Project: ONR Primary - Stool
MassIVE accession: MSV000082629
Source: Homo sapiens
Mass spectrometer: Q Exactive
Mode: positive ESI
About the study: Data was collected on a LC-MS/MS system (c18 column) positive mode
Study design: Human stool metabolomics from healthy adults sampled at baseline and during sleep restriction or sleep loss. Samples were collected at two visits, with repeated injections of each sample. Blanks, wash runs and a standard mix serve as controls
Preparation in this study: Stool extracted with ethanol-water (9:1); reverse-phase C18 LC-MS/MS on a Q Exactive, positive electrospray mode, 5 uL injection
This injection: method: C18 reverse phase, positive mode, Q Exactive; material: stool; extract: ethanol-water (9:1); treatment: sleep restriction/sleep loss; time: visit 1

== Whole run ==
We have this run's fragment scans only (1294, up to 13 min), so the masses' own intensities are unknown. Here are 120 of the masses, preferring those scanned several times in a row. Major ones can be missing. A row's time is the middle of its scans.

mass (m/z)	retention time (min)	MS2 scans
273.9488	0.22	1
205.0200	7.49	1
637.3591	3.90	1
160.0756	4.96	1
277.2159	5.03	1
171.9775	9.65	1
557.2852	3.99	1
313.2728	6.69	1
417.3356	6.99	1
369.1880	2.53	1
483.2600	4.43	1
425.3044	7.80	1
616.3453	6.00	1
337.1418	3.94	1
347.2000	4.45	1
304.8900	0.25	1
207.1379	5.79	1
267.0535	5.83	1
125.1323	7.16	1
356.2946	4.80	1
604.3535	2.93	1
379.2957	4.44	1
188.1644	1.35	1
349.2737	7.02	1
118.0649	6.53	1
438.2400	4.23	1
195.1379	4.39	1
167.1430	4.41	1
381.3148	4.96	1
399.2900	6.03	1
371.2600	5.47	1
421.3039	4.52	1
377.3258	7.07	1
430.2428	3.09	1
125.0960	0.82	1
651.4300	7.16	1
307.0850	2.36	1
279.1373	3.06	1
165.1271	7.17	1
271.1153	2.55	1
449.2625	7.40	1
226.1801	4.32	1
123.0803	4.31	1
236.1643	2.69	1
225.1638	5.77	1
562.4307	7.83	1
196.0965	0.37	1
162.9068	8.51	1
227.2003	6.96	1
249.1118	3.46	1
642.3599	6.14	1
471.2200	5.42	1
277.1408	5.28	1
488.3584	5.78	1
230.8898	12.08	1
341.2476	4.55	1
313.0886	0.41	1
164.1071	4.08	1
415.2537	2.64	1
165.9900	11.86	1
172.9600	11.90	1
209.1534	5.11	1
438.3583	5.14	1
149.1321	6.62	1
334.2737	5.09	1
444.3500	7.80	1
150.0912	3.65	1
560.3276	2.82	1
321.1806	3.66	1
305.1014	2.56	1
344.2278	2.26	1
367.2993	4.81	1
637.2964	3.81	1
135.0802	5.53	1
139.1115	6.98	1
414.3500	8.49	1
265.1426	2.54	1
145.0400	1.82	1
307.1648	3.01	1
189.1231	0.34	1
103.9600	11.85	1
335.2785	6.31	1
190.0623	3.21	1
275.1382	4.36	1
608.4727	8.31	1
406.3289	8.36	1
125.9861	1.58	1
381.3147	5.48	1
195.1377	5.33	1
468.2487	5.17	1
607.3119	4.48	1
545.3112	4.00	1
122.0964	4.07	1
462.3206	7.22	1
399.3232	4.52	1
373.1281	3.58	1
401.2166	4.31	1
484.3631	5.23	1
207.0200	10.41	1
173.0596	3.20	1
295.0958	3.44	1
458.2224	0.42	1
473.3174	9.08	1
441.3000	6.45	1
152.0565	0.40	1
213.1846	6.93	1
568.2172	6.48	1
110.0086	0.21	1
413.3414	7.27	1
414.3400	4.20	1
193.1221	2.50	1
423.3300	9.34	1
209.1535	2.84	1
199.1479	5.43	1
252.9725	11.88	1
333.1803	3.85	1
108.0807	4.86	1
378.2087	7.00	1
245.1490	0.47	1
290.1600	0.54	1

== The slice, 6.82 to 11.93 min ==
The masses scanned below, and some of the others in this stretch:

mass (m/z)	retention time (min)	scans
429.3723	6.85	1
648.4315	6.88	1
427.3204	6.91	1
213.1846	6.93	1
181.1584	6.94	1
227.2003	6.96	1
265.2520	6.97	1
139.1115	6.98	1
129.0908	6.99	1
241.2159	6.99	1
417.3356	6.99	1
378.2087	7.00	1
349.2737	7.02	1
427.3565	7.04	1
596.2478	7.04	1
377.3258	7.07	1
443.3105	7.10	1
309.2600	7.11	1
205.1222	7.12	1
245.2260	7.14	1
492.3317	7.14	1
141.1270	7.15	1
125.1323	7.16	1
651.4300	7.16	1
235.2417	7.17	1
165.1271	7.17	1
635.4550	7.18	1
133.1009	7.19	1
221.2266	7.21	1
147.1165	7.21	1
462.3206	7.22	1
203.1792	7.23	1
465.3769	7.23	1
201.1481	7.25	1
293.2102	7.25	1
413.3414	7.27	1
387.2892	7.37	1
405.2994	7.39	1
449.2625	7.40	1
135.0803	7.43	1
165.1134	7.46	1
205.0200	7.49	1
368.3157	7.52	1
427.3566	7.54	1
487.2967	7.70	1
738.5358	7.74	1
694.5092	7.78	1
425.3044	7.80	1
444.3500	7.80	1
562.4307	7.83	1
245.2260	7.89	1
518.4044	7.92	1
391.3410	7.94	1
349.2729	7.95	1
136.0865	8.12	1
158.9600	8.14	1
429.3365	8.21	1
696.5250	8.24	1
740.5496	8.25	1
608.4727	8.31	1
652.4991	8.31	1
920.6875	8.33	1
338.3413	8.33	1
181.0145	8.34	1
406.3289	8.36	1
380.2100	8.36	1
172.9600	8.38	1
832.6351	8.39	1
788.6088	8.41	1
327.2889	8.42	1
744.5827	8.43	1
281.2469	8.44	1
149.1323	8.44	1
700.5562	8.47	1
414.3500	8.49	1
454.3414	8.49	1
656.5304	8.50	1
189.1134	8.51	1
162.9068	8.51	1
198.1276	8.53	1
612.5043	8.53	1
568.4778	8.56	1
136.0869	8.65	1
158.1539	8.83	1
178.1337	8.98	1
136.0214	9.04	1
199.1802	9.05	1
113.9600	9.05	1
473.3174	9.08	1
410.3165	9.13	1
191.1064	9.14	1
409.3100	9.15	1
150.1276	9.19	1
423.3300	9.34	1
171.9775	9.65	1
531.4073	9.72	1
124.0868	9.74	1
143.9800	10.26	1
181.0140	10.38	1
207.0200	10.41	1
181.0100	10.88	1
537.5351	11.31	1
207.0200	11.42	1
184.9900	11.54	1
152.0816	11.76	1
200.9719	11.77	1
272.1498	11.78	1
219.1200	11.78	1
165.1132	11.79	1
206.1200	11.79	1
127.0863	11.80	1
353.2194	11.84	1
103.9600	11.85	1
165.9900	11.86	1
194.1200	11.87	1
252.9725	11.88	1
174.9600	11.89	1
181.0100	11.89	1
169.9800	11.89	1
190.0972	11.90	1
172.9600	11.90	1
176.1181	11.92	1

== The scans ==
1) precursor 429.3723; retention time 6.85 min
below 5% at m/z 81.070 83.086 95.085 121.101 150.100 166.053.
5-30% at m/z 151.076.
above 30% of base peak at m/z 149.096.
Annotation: Ion formula C29H49O2+; adduct and structure open. A better scan would help confirm this. (p = 0.95).
Fragment ions: 151.076 C9H11O2+; 149.096 C10H13O+; 95.085 C7H11+; 81.070 C6H9+

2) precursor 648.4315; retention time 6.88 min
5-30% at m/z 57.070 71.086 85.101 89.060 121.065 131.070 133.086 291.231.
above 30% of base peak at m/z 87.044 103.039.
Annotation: C33H62NO11+; most likely C33H58O11 as [M+NH4]+. No structure assigned. (p = 0.97). Class: Phenol ethers.
Chance of each structure for C33H58O11 [M+NH4]+: CCCCCCCCCc1ccc(OCCOCCOCCOCCOCCOCCOCCOCCOCC(=O)O)cc1 (in silico): 0.11; CCC(C)CCC(CC)c1ccc(OCCOCCOCCOCCOCCOCCOCCOCCOCC(=O)O)cc1: 0.05; not listed: 0.84
Fragment ions: 291.231 C19H31O2+; 133.086 C6H13O3+; 131.070 C6H11O3+; 121.065 C8H9O+; 103.039 C4H7O3+; 89.060 C4H9O2+; 87.044 C4H7O2+; 85.101 C6H13+; 71.086 C5H11+; 57.070 C4H9+

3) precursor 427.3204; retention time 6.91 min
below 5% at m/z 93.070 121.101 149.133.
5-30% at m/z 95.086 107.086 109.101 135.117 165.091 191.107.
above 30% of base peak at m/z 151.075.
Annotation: Ion formula C28H43O3+; adduct and structure open. (p = 1.00). Class: Prenol lipids.
Chance of each structure for C28H42O3 [M+H]+: 13'-Hydroxy-gamma-tocotrienol, CC(=CCCC(C)=CCCC(C)=CCCC1(C)CCc2cc(O)c(C)c(C)c2O1)CO: 0.13; CC(=CCCC1(C)CCc2cc(O)c(C)c(C)c2O1)CCC=C(C)CCC(=O)C(C)C (in silico): 0.03; not listed: 0.84
Fragment ions: 191.107 C12H15O2+; 165.091 C10H13O2+; 151.075 C9H11O2+; 149.133 C11H17+; 135.117 C10H15+; 121.101 C9H13+; 109.101 C8H13+; 107.086 C8H11+; 95.086 C7H11+; 93.070 C7H9+

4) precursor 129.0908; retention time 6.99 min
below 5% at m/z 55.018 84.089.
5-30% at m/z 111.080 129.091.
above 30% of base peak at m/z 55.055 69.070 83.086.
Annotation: C7H13O2+; most likely C7H12O2 as [M+H]+. No structure assigned. (p = 0.94). Class: Lactones.
Chance of each structure for C7H12O2 [M+H]+: CCC1CCCC(=O)O1: 0.04; 4-butan-2-yloxetan-2-one, CCC(C)C1CC(=O)O1: 0.04; CC1CCC(=O)OC1C: 0.04; not listed: 0.88
Fragment ions: 129.091 precursor; 111.080 C7H11O+ (loss of H2O); 83.086 C6H11+ (loss of CH2O2); 69.070 C5H9+ (loss of C2H4O2); 55.055 C4H7+ (loss of C3H6O2)

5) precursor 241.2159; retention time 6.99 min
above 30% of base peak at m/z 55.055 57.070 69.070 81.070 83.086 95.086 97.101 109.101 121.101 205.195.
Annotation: Level 3: related to the [M+H-H2O]+ ion of 16-hydroxypalmitic acid, O=C(O)CCCCCCCCCCCCCCCO, with -CH2 (-14.0157 Da). Ion formula C15H29O2+.
Fragment ions: 205.195 C15H25+ (loss of 2 H2O); 121.101 C9H13+; 109.101 C8H13+; 97.101 C7H13+; 95.086 C7H11+; 83.086 C6H11+; 81.070 C6H9+; 69.070 C5H9+; 57.070 C4H9+; 55.055 C4H7+

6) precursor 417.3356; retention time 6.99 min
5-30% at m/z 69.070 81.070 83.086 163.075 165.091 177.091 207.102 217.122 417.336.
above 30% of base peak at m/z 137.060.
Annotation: Ion formula C27H45O3+; adduct and structure open. (p = 0.99).
Fragment ions: 417.336 precursor; 217.122 C14H17O2+; 207.102 C12H15O3+; 177.091 C11H13O2+; 165.091 C10H13O2+; 163.075 C10H11O2+; 137.060 C8H9O2+; 83.086 C6H11+; 81.070 C6H9+; 69.070 C5H9+

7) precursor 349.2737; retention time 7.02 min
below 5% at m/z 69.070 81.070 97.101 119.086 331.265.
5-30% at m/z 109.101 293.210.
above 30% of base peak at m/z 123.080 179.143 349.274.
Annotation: C22H37O3+; most likely C22H36O3 as [M+H]+. No structure assigned. (p = 0.88).
Chance of each structure for C22H36O3 [M+H]+: 12,15-Epoxy-13,14-dimethyleicosa-10,12,14-trienoic acid, CCCCCc1oc(C=CCCCCCCCCC(=O)O)c(C)c1C: 0.51; not listed: 0.49
Fragment ions: 349.274 precursor; 179.143 C12H19O+; 123.080 C8H11O+; 119.086 C9H11+; 109.101 C8H13+; 97.101 C7H13+; 81.070 C6H9+; 69.070 C5H9+

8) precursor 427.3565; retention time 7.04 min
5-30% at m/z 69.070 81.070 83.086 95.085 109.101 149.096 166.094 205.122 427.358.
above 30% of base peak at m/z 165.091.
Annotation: Ion formula C29H47O2+; adduct and structure open. (p = 1.00). Class: Prenol lipids.
Fragment ions: 427.358 precursor; 205.122 C13H17O2+; 165.091 C10H13O2+; 149.096 C10H13O+; 109.101 C8H13+; 95.085 C7H11+; 83.086 C6H11+; 81.070 C6H9+; 69.070 C5H9+

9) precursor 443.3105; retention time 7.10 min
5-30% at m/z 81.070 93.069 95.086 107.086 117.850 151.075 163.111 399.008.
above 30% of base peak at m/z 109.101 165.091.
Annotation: By mass alone: 109.101 C8H13+, 107.086 C8H11+, 95.086 C7H11+, 93.069 C7H9+, 81.070 C6H9+.

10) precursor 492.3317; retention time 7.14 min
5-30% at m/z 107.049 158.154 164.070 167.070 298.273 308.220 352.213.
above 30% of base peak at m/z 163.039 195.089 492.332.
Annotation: Ion formula C28H46NO6+; adduct and structure open. (p = 0.91).
Fragment ions: 492.332 precursor; 352.213 C19H30NO5+; 298.273 C18H36NO2+; 195.089 C10H13NO3+•; 167.070 C9H11O3+; 164.070 C9H10NO2+; 163.039 C9H7O3+; 158.154 C9H20NO+; 107.049 C7H7O+

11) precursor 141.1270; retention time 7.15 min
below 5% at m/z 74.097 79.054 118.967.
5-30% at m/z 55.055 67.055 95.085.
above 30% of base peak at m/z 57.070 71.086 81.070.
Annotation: Ion formula C9H17O+; adduct and structure open. (p = 1.00).
Fragment ions: 95.085 C7H11+ (loss of C2H6O); 81.070 C6H9+ (loss of C3H8O); 71.086 C5H11+ (loss of C4H6O); 67.055 C5H7+ (loss of C4H10O); 57.070 C4H9+ (loss of C5H8O); 55.055 C4H7+ (loss of C5H10O)

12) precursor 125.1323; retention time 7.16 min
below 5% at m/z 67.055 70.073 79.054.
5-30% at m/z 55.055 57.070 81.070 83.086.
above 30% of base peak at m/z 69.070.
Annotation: Ion formula C9H17+; adduct and structure open. (p = 1.00).
Fragment ions: 83.086 C6H11+ (loss of C3H6); 81.070 C6H9+ (loss of C3H8); 69.070 C5H9+ (loss of C4H8); 57.070 C4H9+ (loss of C5H8); 55.055 C4H7+ (loss of C5H10)

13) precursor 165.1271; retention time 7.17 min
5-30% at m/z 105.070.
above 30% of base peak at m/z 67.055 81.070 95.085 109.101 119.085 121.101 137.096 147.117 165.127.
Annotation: Ion formula C11H17O+; adduct and structure open. (p = 1.00). Class: Organooxygen compounds.
Fragment ions: 165.127 precursor; 147.117 C11H15+ (loss of H2O); 137.096 C9H13O+ (loss of C2H4); 121.101 C9H13+ (loss of C2H4O); 119.085 C9H11+ (loss of C2H6O); 109.101 C8H13+ (loss of C3H4O); 105.070 C8H9+ (loss of C3H8O); 95.085 C7H11+ (loss of C4H6O); 81.070 C6H9+ (loss of C5H8O); 67.055 C5H7+ (loss of C6H10O)

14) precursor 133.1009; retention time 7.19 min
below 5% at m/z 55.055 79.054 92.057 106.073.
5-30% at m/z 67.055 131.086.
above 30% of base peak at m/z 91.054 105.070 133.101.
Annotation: Ion formula C10H13+; adduct and structure open. (p = 1.00).
Fragment ions: 133.101 precursor; 105.070 C8H9+ (loss of C2H4); 91.054 C7H7+ (loss of C3H6); 79.054 C6H7+ (loss of C4H6); 67.055 C5H7+ (loss of C5H6)

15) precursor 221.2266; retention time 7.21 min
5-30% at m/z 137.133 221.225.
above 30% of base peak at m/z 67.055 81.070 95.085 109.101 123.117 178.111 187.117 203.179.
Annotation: Ion formula C16H29+; adduct and structure open. (p = 0.99).
Fragment ions: 221.225 precursor; 137.133 C10H17+ (loss of C6H12); 123.117 C9H15+ (loss of C7H14); 109.101 C8H13+; 95.085 C7H11+; 81.070 C6H9+; 67.055 C5H7+

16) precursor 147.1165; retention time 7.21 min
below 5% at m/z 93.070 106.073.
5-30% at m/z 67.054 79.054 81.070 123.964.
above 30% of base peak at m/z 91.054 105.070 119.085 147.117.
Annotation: Ion formula C11H15+; adduct and structure open. (p = 1.00).
Fragment ions: 147.117 precursor; 119.085 C9H11+ (loss of C2H4); 105.070 C8H9+ (loss of C3H6); 93.070 C7H9+ (loss of C4H6); 91.054 C7H7+ (loss of C4H8); 81.070 C6H9+ (loss of C5H6); 79.054 C6H7+ (loss of C5H8); 67.054 C5H7+ (loss of C6H8)

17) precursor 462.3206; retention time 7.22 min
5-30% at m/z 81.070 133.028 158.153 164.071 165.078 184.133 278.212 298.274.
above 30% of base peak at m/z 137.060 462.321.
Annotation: Ion formula C27H44NO5+; adduct and structure open. (p = 0.95).
Fragment ions: 462.321 precursor; 298.274 C18H36NO2+; 278.212 C17H28NO2+; 184.133 C10H18NO2+; 165.078 C9H11NO2+•; 164.071 C9H10NO2+; 158.153 C9H20NO+; 137.060 C8H9O2+; 133.028 C8H5O2+; 81.070 C6H9+

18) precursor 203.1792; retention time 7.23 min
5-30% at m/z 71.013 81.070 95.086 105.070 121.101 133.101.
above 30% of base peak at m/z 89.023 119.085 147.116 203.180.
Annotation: Ion formula C15H23+; adduct and structure open. (p = 1.00).
Fragment ions: 203.180 precursor; 147.116 C11H15+ (loss of C4H8); 133.101 C10H13+ (loss of C5H10); 121.101 C9H13+ (loss of C6H10); 119.085 C9H11+ (loss of C6H12); 105.070 C8H9+ (loss of C7H14); 95.086 C7H11+; 81.070 C6H9+

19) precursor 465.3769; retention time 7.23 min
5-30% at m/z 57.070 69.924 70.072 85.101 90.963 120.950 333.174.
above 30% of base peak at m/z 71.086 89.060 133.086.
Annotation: C25H53O7+; most likely C25H52O7 as [M+H]+. No structure assigned. (p = 0.94). Class: Organooxygen compounds.
Fragment ions: 85.101 C6H13+; 71.086 C5H11+; 57.070 C4H9+

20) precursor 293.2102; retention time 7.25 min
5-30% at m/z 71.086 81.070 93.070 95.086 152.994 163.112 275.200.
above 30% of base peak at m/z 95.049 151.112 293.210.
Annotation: Ion formula C18H29O3+; adduct and structure open. (p = 1.00).
Fragment ions: 293.210 precursor; 275.200 C18H27O2+ (loss of H2O); 163.112 C11H15O+; 151.112 C10H15O+; 95.086 C7H11+; 95.049 C6H7O+; 93.070 C7H9+; 81.070 C6H9+; 71.086 C5H11+

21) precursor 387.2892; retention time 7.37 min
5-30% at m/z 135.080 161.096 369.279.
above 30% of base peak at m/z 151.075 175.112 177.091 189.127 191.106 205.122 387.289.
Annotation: Ion formula probably C25H39O3+. (p = 0.89).
Fragment ions: 387.289 precursor; 369.279 C25H37O2+ (loss of H2O); 205.122 C13H17O2+; 191.106 C12H15O2+; 189.127 C13H17O+; 177.091 C11H13O2+; 175.112 C12H15O+; 161.096 C11H13O+; 151.075 C9H11O2+; 135.080 C9H11O+

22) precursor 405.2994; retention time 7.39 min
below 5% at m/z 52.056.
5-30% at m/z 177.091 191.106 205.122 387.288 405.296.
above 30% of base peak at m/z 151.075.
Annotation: Likely 11'-Carboxy-gamma-chromanol, Cc1c(O)cc2c(c1C)OC(C)(CCCC(C)CCCC(C)CCC(=O)O)CC2 or a close isomer (C25H40O4, [M+H]+). (p = 0.71). Class: Prenol lipids.
Fragment ions: 405.296 precursor; 387.288 C25H39O3+ (loss of H2O); 205.122 C13H17O2+; 191.106 C12H15O2+; 177.091 C11H13O2+; 151.075 C9H11O2+

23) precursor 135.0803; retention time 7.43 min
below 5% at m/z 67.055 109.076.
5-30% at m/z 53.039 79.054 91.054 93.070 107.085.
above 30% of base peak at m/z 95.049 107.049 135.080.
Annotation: Ion formula C9H11O+; adduct and structure open. (p = 1.00). Class: Phenol ethers.
Fragment ions: 135.080 precursor; 107.085 C8H11+ (loss of CO); 107.049 C7H7O+ (loss of C2H4); 95.049 C6H7O+ (loss of C3H4); 93.070 C7H9+ (loss of C2H2O); 91.054 C7H7+ (loss of C2H4O); 79.054 C6H7+ (loss of C3H4O); 53.039 C4H5+ (loss of C5H6O)

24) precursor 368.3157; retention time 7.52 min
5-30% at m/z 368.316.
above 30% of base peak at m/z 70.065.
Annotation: C22H42NO3+; most likely C22H41NO3 as [M+H]+. No structure assigned. (p = 0.96). Class: Carboxylic acids and derivatives.
Chance of each structure for C22H41NO3 [M+H]+: 1-heptadecanoylpyrrolidine-2-carboxylic acid, CCCCCCCCCCCCCCCCC(=O)N1CCCC1C(=O)O (in silico): 0.19; not listed: 0.81
Fragment ions: 368.316 precursor; 70.065 C4H8N+

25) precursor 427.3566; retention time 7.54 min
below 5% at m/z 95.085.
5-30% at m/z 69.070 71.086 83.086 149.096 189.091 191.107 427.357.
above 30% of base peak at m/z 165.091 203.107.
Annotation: Ion formula C29H47O2+; adduct and structure open. (p = 0.99). Class: Prenol lipids.
Fragment ions: 427.357 precursor; 203.107 C13H15O2+; 191.107 C12H15O2+; 189.091 C12H13O2+; 165.091 C10H13O2+; 149.096 C10H13O+; 83.086 C6H11+; 71.086 C5H11+; 69.070 C5H9+

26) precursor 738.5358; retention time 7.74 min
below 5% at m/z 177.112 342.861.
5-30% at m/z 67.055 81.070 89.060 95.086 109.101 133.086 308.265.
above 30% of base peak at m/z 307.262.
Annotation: [M+NH4]+ of C38H72O12; a weak lead is CCCCCC=CCC=CCCCCCCCC(=O)OCCOCCOCCOCCOCCOCCOCCOCCOCCOCCO or something close to it. (p = 0.63).
Fragment ions: 307.262 C20H35O2+; 177.112 C8H17O4+; 133.086 C6H13O3+; 109.101 C8H13+; 95.086 C7H11+; 89.060 C4H9O2+; 81.070 C6H9+; 67.055 C5H7+

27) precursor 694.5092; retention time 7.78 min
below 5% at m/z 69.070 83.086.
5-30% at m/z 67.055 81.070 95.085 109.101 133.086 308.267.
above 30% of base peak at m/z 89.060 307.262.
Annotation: C36H72NO11+; most likely C36H68O11 as [M+NH4]+. No structure assigned. (p = 0.91). Class: Fatty Acyls.
Chance of each structure for C36H68O11 [M+NH4]+: CCCCCC=CCC=CCCCCCCCC(=O)OCCOCCOCCOCCOCCOCCOCCOCCOCCO (in silico): 0.22; not listed: 0.78
Fragment ions: 307.262 C20H35O2+; 133.086 C6H13O3+; 109.101 C8H13+; 95.085 C7H11+; 89.060 C4H9O2+; 83.086 C6H11+; 81.070 C6H9+; 69.070 C5H9+; 67.055 C5H7+

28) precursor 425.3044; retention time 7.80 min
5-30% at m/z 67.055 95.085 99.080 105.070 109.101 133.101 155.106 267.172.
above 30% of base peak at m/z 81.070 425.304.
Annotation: Ion formula C28H41O3+; adduct and structure open. (p = 0.91). Class: Steroids and steroid derivatives.
Fragment ions: 425.304 precursor; 155.106 C9H15O2+; 133.101 C10H13+; 109.101 C8H13+; 105.070 C8H9+; 99.080 C6H11O+; 95.085 C7H11+; 81.070 C6H9+; 67.055 C5H7+

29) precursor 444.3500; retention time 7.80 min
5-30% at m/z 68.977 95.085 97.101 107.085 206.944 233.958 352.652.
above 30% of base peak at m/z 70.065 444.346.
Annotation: By mass alone: 97.101 C7H13+, 95.085 C7H11+, 70.065 C4H8N+. Ranked ion formulas (unconfirmed): C25H50NO3S+ 0.48.

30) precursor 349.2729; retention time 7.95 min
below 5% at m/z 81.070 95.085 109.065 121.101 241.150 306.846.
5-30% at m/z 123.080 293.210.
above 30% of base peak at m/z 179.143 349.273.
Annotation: Ion formula C22H37O3+; adduct and structure open. (p = 0.99).
Fragment ions: 349.273 precursor; 293.210 C18H29O3+ (loss of C4H8); 179.143 C12H19O+; 123.080 C8H11O+; 121.101 C9H13+; 109.065 C7H9O+; 95.085 C7H11+; 81.070 C6H9+

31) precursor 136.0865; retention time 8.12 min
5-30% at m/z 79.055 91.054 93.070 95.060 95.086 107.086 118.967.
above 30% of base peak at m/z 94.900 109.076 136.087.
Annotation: Ion formula C7H10N3+; adduct and structure open.

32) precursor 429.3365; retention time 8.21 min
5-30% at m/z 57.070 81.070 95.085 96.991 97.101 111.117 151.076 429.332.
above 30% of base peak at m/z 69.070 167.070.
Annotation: Ion formula C28H45O3+; adduct and structure open. (p = 1.00). Class: Prenol lipids.
Fragment ions: 429.332 precursor; 167.070 C9H11O3+; 151.076 C9H11O2+; 111.117 C8H15+; 97.101 C7H13+; 95.085 C7H11+; 81.070 C6H9+; 69.070 C5H9+; 57.070 C4H9+

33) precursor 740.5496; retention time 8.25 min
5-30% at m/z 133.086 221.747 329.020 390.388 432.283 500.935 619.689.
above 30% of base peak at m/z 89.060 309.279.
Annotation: C38H78NO12+; most likely C38H74O12 as [M+NH4]+. No structure assigned. (p = 0.95). Class: Fatty Acyls.
Chance of each structure for C38H74O12 [M+NH4]+: CCCCCCCCC=CCCCCCCCC(=O)OCCOCCOCCOCCOCCOCCOCCOCCOCCOCCO (in silico): 0.22; not listed: 0.78
Fragment ions: 309.279 C20H37O2+; 133.086 C6H13O3+; 89.060 C4H9O2+

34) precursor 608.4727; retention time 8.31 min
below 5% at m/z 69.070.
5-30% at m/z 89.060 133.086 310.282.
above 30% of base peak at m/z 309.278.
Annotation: C32H66NO9+; most likely C32H62O9 as [M+NH4]+. No structure assigned. (p = 0.99). Class: Fatty Acyls.
Chance of each structure for C32H62O9 [M+NH4]+: CCCCCCCCC=CCCCCCCCC(=O)OCCOCCOCCOCCOCCOCCOCCO (in silico): 0.21; not listed: 0.79
Fragment ions: 309.278 C20H37O2+

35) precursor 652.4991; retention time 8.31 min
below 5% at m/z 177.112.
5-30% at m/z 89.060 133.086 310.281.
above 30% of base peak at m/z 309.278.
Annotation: [M+NH4]+ of C34H66O10; a weak lead is CCCCCCCCC=CCCCCCCCC(=O)OCCOCCOCCOCCOCCOCCOCCOCCO or something close to it. (p = 0.59). Class: Fatty Acyls.
Fragment ions: 309.278 C20H37O2+

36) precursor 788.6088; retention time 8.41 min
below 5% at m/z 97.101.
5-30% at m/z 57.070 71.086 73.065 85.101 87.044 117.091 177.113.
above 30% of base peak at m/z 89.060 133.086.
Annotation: C40H86NO13+; most likely C40H82O13 as [M+NH4]+. No structure assigned. (p = 0.98). Class: Organooxygen compounds.
Fragment ions: 177.113 C8H17O4+; 133.086 C6H13O3+; 117.091 C6H13O2+; 97.101 C7H13+; 89.060 C4H9O2+; 87.044 C4H7O2+; 85.101 C6H13+; 73.065 C4H9O+; 71.086 C5H11+; 57.070 C4H9+

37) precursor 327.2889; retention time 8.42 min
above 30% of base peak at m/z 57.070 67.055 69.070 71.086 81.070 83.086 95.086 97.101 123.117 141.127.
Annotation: Ion formula C20H39O3+; adduct and structure open. (p = 1.00).
Fragment ions: 141.127 C9H17O+; 123.117 C9H15+; 97.101 C7H13+; 95.086 C7H11+; 83.086 C6H11+; 81.070 C6H9+; 71.086 C5H11+; 69.070 C5H9+; 67.055 C5H7+; 57.070 C4H9+

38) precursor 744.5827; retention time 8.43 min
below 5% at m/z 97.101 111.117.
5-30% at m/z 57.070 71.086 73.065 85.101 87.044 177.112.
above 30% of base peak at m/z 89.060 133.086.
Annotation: C38H82NO12+; most likely C38H78O12 as [M+NH4]+. No structure assigned. (p = 0.97). Class: Organooxygen compounds.
Chance of each structure for C38H78O12 [M+NH4]+: CCCCCCCCCCCCCCCCOCCOCCOCCOCCOCCOCCOCCOCCOCCOCCOCCO: 0.44; not listed: 0.56
Fragment ions: 177.112 C8H17O4+; 133.086 C6H13O3+; 89.060 C4H9O2+; 87.044 C4H7O2+; 85.101 C6H13+; 73.065 C4H9O+; 71.086 C5H11+; 57.070 C4H9+

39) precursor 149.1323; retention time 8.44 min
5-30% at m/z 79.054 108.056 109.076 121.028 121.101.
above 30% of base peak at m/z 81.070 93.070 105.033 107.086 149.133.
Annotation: Ion formula C11H17+; adduct and structure open. (p = 1.00).
Fragment ions: 149.133 precursor; 121.101 C9H13+ (loss of C2H4); 107.086 C8H11+ (loss of C3H6); 93.070 C7H9+ (loss of C4H8); 81.070 C6H9+ (loss of C5H8); 79.054 C6H7+ (loss of C5H10)

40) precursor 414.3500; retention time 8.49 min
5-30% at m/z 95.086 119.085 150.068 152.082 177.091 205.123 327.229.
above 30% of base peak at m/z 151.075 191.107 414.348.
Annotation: By mass alone: 151.075 C9H11O2+, 119.085 C9H11+, 95.086 C7H11+.

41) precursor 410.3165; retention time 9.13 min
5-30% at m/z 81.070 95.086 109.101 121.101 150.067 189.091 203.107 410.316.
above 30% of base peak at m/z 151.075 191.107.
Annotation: Level 3: related to the [M]+ ion of delta-Tocotrienol, CC(C)=CCCC(C)=CCCC(C)=CCCC1(C)CCc2cc(O)cc(C)c2O1, with +CH2 (+14.0157 Da). Ion formula C28H42O2+. Reads as one more CH2 (methylated form or homolog). Treat the relationship as a lead only.
Fragment ions: 410.316 precursor; 203.107 C13H15O2+; 191.107 C12H15O2+; 189.091 C12H13O2+; 151.075 C9H11O2+; 121.101 C9H13+; 109.101 C8H13+; 95.086 C7H11+; 81.070 C6H9+

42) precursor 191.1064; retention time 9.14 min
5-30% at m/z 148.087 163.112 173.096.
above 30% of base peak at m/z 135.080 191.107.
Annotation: C12H15O2+; most likely C12H14O2 as [M+H]+. No structure assigned. (p = 0.89).
Chance of each structure for C12H14O2 [M+H]+: 6-methoxy-7-methyl-3,4-dihydro-2H-naphthalen-1-one, COc1cc2c(cc1C)C(=O)CCC2: 0.08; 5-methoxy-2,6-dimethyl-2,3-dihydroinden-1-one, COc1cc2c(cc1C)C(=O)C(C)C2: 0.05; not listed: 0.87
Fragment ions: 191.107 precursor; 173.096 C12H13O+ (loss of H2O); 163.112 C11H15O+ (loss of CO); 148.087 C10H12O+•; 135.080 C9H11O+ (loss of C3H4O)

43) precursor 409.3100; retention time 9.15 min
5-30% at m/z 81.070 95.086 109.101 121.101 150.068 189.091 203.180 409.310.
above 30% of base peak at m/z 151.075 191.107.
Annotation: Ion formula C28H41O2+; adduct and structure open. (p = 0.99). Class: Prenol lipids.
Chance of each structure for C28H42O3 [M+H-H2O]+: 13'-Hydroxy-gamma-tocotrienol, CC(=CCCC(C)=CCCC(C)=CCCC1(C)CCc2cc(O)c(C)c(C)c2O1)CO: 0.13; not listed: 0.87
Fragment ions: 409.310 precursor; 203.180 C15H23+; 191.107 C12H15O2+; 189.091 C12H13O2+; 151.075 C9H11O2+; 150.068 C9H10O2+•; 121.101 C9H13+; 109.101 C8H13+; 95.086 C7H11+; 81.070 C6H9+

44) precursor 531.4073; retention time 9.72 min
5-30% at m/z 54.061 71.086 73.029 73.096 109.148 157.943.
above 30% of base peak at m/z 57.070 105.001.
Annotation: Likely CCCCCCCCCCCCOC(=O)CCSCCC(=O)OCCCCCCC(O)CCCCC or a close isomer (C30H58O5S, [M+H]+). (p = 0.83). Class: Carboxylic acids and derivatives.
Fragment ions: 105.001 C3H5O2S+; 73.029 C3H5O2+; 71.086 C5H11+; 57.070 C4H9+

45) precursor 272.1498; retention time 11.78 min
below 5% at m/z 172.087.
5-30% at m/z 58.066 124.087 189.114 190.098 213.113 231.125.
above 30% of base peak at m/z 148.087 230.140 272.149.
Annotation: Neutral losses: C2H2O to 230.140. Ranked ion formulas (unconfirmed): C14H18N5O+ 0.56. If right, neutral C14H17N5O, [M+H]+. If C14H18N5O+: assigned product ions: 231.125 C12H15N4O+, 230.140 C12H16N5+, 213.113 C12H13N4+, 190.098 C10H12N3O+, 189.114 C10H13N4+, 172.087 C10H10N3+, 148.087 C8H10N3+, 124.087 C6H10N3+, 58.066 C3H8N+.

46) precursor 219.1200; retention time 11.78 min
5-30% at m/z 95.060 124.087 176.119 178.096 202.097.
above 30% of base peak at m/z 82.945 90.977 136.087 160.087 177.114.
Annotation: By mass alone: 136.087 C7H10N3+, 124.087 C6H10N3+, 95.060 C5H7N2+.

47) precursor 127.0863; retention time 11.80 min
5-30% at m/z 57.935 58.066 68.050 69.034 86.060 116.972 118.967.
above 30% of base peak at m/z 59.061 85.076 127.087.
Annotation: C6H11N2O+; most likely C6H10N2O as [M+H]+. No structure assigned. (p = 0.90).
Chance of each structure for C6H10N2O [M+H]+: 2,4-dimethyl-4,5-dihydro-1H-pyrimidin-6-one, CC1=NC(C)CC(=O)N1: 0.45; 2-methyl-1,4,5,6-tetrahydro-1,3-diazepin-7-one, CC1=NCCCC(=O)N1: 0.06; not listed: 0.49
Fragment ions: 127.087 precursor; 86.060 C4H8NO+ (loss of C2H3N); 85.076 C4H9N2+ (loss of C2H2O); 69.034 C4H5O+ (loss of C2H6N2); 68.050 C4H6N+ (loss of C2H5NO); 59.061 C2H7N2+ (loss of C4H4O); 58.066 C3H8N+ (loss of C3H3NO)

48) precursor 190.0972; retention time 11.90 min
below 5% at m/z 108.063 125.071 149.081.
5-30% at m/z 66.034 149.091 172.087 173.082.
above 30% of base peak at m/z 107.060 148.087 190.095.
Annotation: C10H12N3O+; most likely C10H11N3O as [M+H]+. No structure assigned. (p = 0.96).
Chance of each structure for C10H11N3O [M+H]+: 1-(5,7-dimethylimidazo[1,2-c]pyrimidin-2-yl)ethanone, CC(=O)c1cn2c(C)nc(C)cc2n1: 0.07; 1-(5,7-dimethylimidazo[1,2-a]pyrimidin-2-yl)ethanone, CC(=O)c1cn2c(C)cc(C)nc2n1: 0.03; not listed: 0.90
Fragment ions: 172.087 C10H10N3+ (loss of H2O); 148.087 C8H10N3+ (loss of C2H2O); 107.060 C6H7N2+ (loss of C4H5NO); 66.034 C4H4N+

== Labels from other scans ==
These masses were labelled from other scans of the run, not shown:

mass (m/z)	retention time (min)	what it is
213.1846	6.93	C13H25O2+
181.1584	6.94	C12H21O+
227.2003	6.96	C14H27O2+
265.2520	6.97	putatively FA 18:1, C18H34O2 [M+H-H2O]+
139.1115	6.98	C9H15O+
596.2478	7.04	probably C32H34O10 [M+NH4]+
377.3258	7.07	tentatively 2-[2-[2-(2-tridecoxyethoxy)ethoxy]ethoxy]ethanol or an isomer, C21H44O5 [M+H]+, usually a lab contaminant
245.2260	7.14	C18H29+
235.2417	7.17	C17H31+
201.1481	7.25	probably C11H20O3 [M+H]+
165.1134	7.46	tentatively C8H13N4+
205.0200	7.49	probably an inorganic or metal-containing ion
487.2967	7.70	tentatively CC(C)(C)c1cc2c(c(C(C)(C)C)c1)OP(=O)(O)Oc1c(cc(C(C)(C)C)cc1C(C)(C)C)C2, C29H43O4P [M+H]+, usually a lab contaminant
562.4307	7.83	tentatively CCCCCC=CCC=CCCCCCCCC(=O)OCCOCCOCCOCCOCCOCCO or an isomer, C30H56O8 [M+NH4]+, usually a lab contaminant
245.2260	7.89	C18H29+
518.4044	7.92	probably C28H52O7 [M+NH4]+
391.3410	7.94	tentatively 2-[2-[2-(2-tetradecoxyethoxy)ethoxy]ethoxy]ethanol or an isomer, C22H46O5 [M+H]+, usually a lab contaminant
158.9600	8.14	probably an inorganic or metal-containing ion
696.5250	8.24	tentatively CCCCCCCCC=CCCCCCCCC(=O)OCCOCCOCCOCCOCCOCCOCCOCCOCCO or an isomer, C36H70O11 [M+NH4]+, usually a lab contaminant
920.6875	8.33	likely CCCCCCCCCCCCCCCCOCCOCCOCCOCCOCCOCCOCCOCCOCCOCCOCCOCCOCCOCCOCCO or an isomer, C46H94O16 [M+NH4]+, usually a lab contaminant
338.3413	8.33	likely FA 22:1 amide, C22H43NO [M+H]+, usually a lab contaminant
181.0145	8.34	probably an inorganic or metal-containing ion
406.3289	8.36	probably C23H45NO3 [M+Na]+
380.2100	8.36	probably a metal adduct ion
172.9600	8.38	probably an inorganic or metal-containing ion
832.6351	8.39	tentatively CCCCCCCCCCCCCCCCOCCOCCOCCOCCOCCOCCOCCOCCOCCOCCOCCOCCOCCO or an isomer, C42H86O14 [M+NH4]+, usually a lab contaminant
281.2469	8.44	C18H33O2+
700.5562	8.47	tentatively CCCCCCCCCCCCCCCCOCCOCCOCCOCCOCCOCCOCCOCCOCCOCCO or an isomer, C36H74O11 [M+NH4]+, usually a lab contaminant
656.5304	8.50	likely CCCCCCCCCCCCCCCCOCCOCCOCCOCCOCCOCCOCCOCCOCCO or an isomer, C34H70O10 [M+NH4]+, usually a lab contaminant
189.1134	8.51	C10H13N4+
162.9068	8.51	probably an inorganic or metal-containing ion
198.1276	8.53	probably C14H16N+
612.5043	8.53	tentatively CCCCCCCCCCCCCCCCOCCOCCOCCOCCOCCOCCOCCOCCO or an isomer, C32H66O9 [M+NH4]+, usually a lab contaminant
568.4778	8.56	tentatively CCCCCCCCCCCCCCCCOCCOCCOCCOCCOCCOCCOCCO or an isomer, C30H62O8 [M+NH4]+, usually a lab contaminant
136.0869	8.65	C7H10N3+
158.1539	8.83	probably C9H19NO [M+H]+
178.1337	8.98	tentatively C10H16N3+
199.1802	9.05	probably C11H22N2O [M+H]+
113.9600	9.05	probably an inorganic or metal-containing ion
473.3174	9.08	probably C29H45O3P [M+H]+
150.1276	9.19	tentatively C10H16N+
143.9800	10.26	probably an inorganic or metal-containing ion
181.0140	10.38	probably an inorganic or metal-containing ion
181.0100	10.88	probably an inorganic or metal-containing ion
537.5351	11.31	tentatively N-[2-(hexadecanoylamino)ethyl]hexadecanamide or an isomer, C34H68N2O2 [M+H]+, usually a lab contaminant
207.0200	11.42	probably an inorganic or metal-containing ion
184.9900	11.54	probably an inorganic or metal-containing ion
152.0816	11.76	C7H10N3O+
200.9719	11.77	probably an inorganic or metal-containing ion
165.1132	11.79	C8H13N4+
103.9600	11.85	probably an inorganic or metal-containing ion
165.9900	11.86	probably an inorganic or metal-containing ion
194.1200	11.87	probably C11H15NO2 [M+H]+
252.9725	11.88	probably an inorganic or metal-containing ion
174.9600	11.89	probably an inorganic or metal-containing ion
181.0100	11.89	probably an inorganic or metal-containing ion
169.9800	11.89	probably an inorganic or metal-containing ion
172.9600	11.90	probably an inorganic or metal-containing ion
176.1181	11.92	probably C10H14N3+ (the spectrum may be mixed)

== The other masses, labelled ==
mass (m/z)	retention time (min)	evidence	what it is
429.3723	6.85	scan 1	probably C29H49O2+
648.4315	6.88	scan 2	probably C33H58O11 [M+NH4]+
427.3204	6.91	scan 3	C28H43O3+
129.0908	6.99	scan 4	probably C7H12O2 [M+H]+
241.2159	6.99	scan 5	C15H29O2+
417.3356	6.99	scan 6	C27H45O3+
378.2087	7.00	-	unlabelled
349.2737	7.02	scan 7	probably C22H36O3 [M+H]+
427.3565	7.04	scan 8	C29H47O2+
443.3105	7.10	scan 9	unlabelled
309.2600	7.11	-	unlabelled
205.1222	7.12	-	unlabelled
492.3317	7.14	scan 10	C28H46NO6+
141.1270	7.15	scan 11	C9H17O+
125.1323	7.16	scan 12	C9H17+
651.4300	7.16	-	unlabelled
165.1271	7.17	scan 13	C11H17O+
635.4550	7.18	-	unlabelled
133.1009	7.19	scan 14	C10H13+
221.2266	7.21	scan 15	C16H29+
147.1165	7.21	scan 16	C11H15+
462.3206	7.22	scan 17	C27H44NO5+
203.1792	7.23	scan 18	C15H23+
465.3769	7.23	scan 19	probably C25H52O7 [M+H]+
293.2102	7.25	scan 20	C18H29O3+
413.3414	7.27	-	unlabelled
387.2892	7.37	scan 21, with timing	probably [M+H-H2O]+ of the molecule that gives 405.2994 (likely 11'-Carboxy-gamma-chromanol or an isomer)
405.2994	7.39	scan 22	likely 11'-Carboxy-gamma-chromanol or an isomer, C25H40O4 [M+H]+
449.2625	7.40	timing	probably [M+2Na-H]+ of the molecule that gives 405.2994 (likely 11'-Carboxy-gamma-chromanol or an isomer)
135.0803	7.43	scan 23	C9H11O+
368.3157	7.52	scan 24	probably C22H41NO3 [M+H]+
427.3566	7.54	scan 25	C29H47O2+
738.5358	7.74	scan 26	tentatively CCCCCC=CCC=CCCCCCCCC(=O)OCCOCCOCCOCCOCCOCCOCCOCCOCCOCCO or an isomer, C38H72O12 [M+NH4]+, usually a lab contaminant
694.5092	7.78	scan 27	probably C36H68O11 [M+NH4]+
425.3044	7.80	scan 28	C28H41O3+
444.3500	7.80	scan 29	unlabelled
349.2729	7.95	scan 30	C22H37O3+
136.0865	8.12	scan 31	probably C7H10N3+
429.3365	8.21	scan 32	C28H45O3+
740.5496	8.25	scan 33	probably C38H74O12 [M+NH4]+
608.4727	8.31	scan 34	probably C32H62O9 [M+NH4]+
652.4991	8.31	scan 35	tentatively CCCCCCCCC=CCCCCCCCC(=O)OCCOCCOCCOCCOCCOCCOCCOCCO or an isomer, C34H66O10 [M+NH4]+, usually a lab contaminant
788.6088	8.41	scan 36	probably C40H82O13 [M+NH4]+, in a PEG-type series, so probably a contaminant
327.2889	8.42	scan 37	C20H39O3+
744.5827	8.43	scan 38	probably C38H78O12 [M+NH4]+, in a PEG-type series, so probably a contaminant
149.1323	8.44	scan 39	C11H17+
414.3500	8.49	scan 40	unlabelled
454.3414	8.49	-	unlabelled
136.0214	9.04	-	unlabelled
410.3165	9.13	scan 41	C28H42O2+
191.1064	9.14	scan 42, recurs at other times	probably C12H14O2 [M+H]+ (perhaps background, or a peak's tail)
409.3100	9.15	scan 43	C28H41O2+
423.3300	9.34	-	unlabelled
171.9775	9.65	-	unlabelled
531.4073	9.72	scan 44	likely CCCCCCCCCCCCOC(=O)CCSCCC(=O)OCCCCCCC(O)CCCCC or an isomer, C30H58O5S [M+H]+, usually a lab contaminant
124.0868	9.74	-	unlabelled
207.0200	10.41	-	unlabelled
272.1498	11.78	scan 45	unlabelled
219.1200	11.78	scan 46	unlabelled
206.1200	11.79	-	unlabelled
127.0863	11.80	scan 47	probably C6H10N2O [M+H]+
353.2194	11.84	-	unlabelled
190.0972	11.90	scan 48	probably C10H11N3O [M+H]+

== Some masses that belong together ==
- At 7.39 min, 3 masses probably come from one molecule, likely 11'-Carboxy-gamma-chromanol or an isomer (C25H40O4): 405.2994 [M+H]+, 387.2892 [M+H-H2O]+ and 449.2625 [M+2Na-H]+.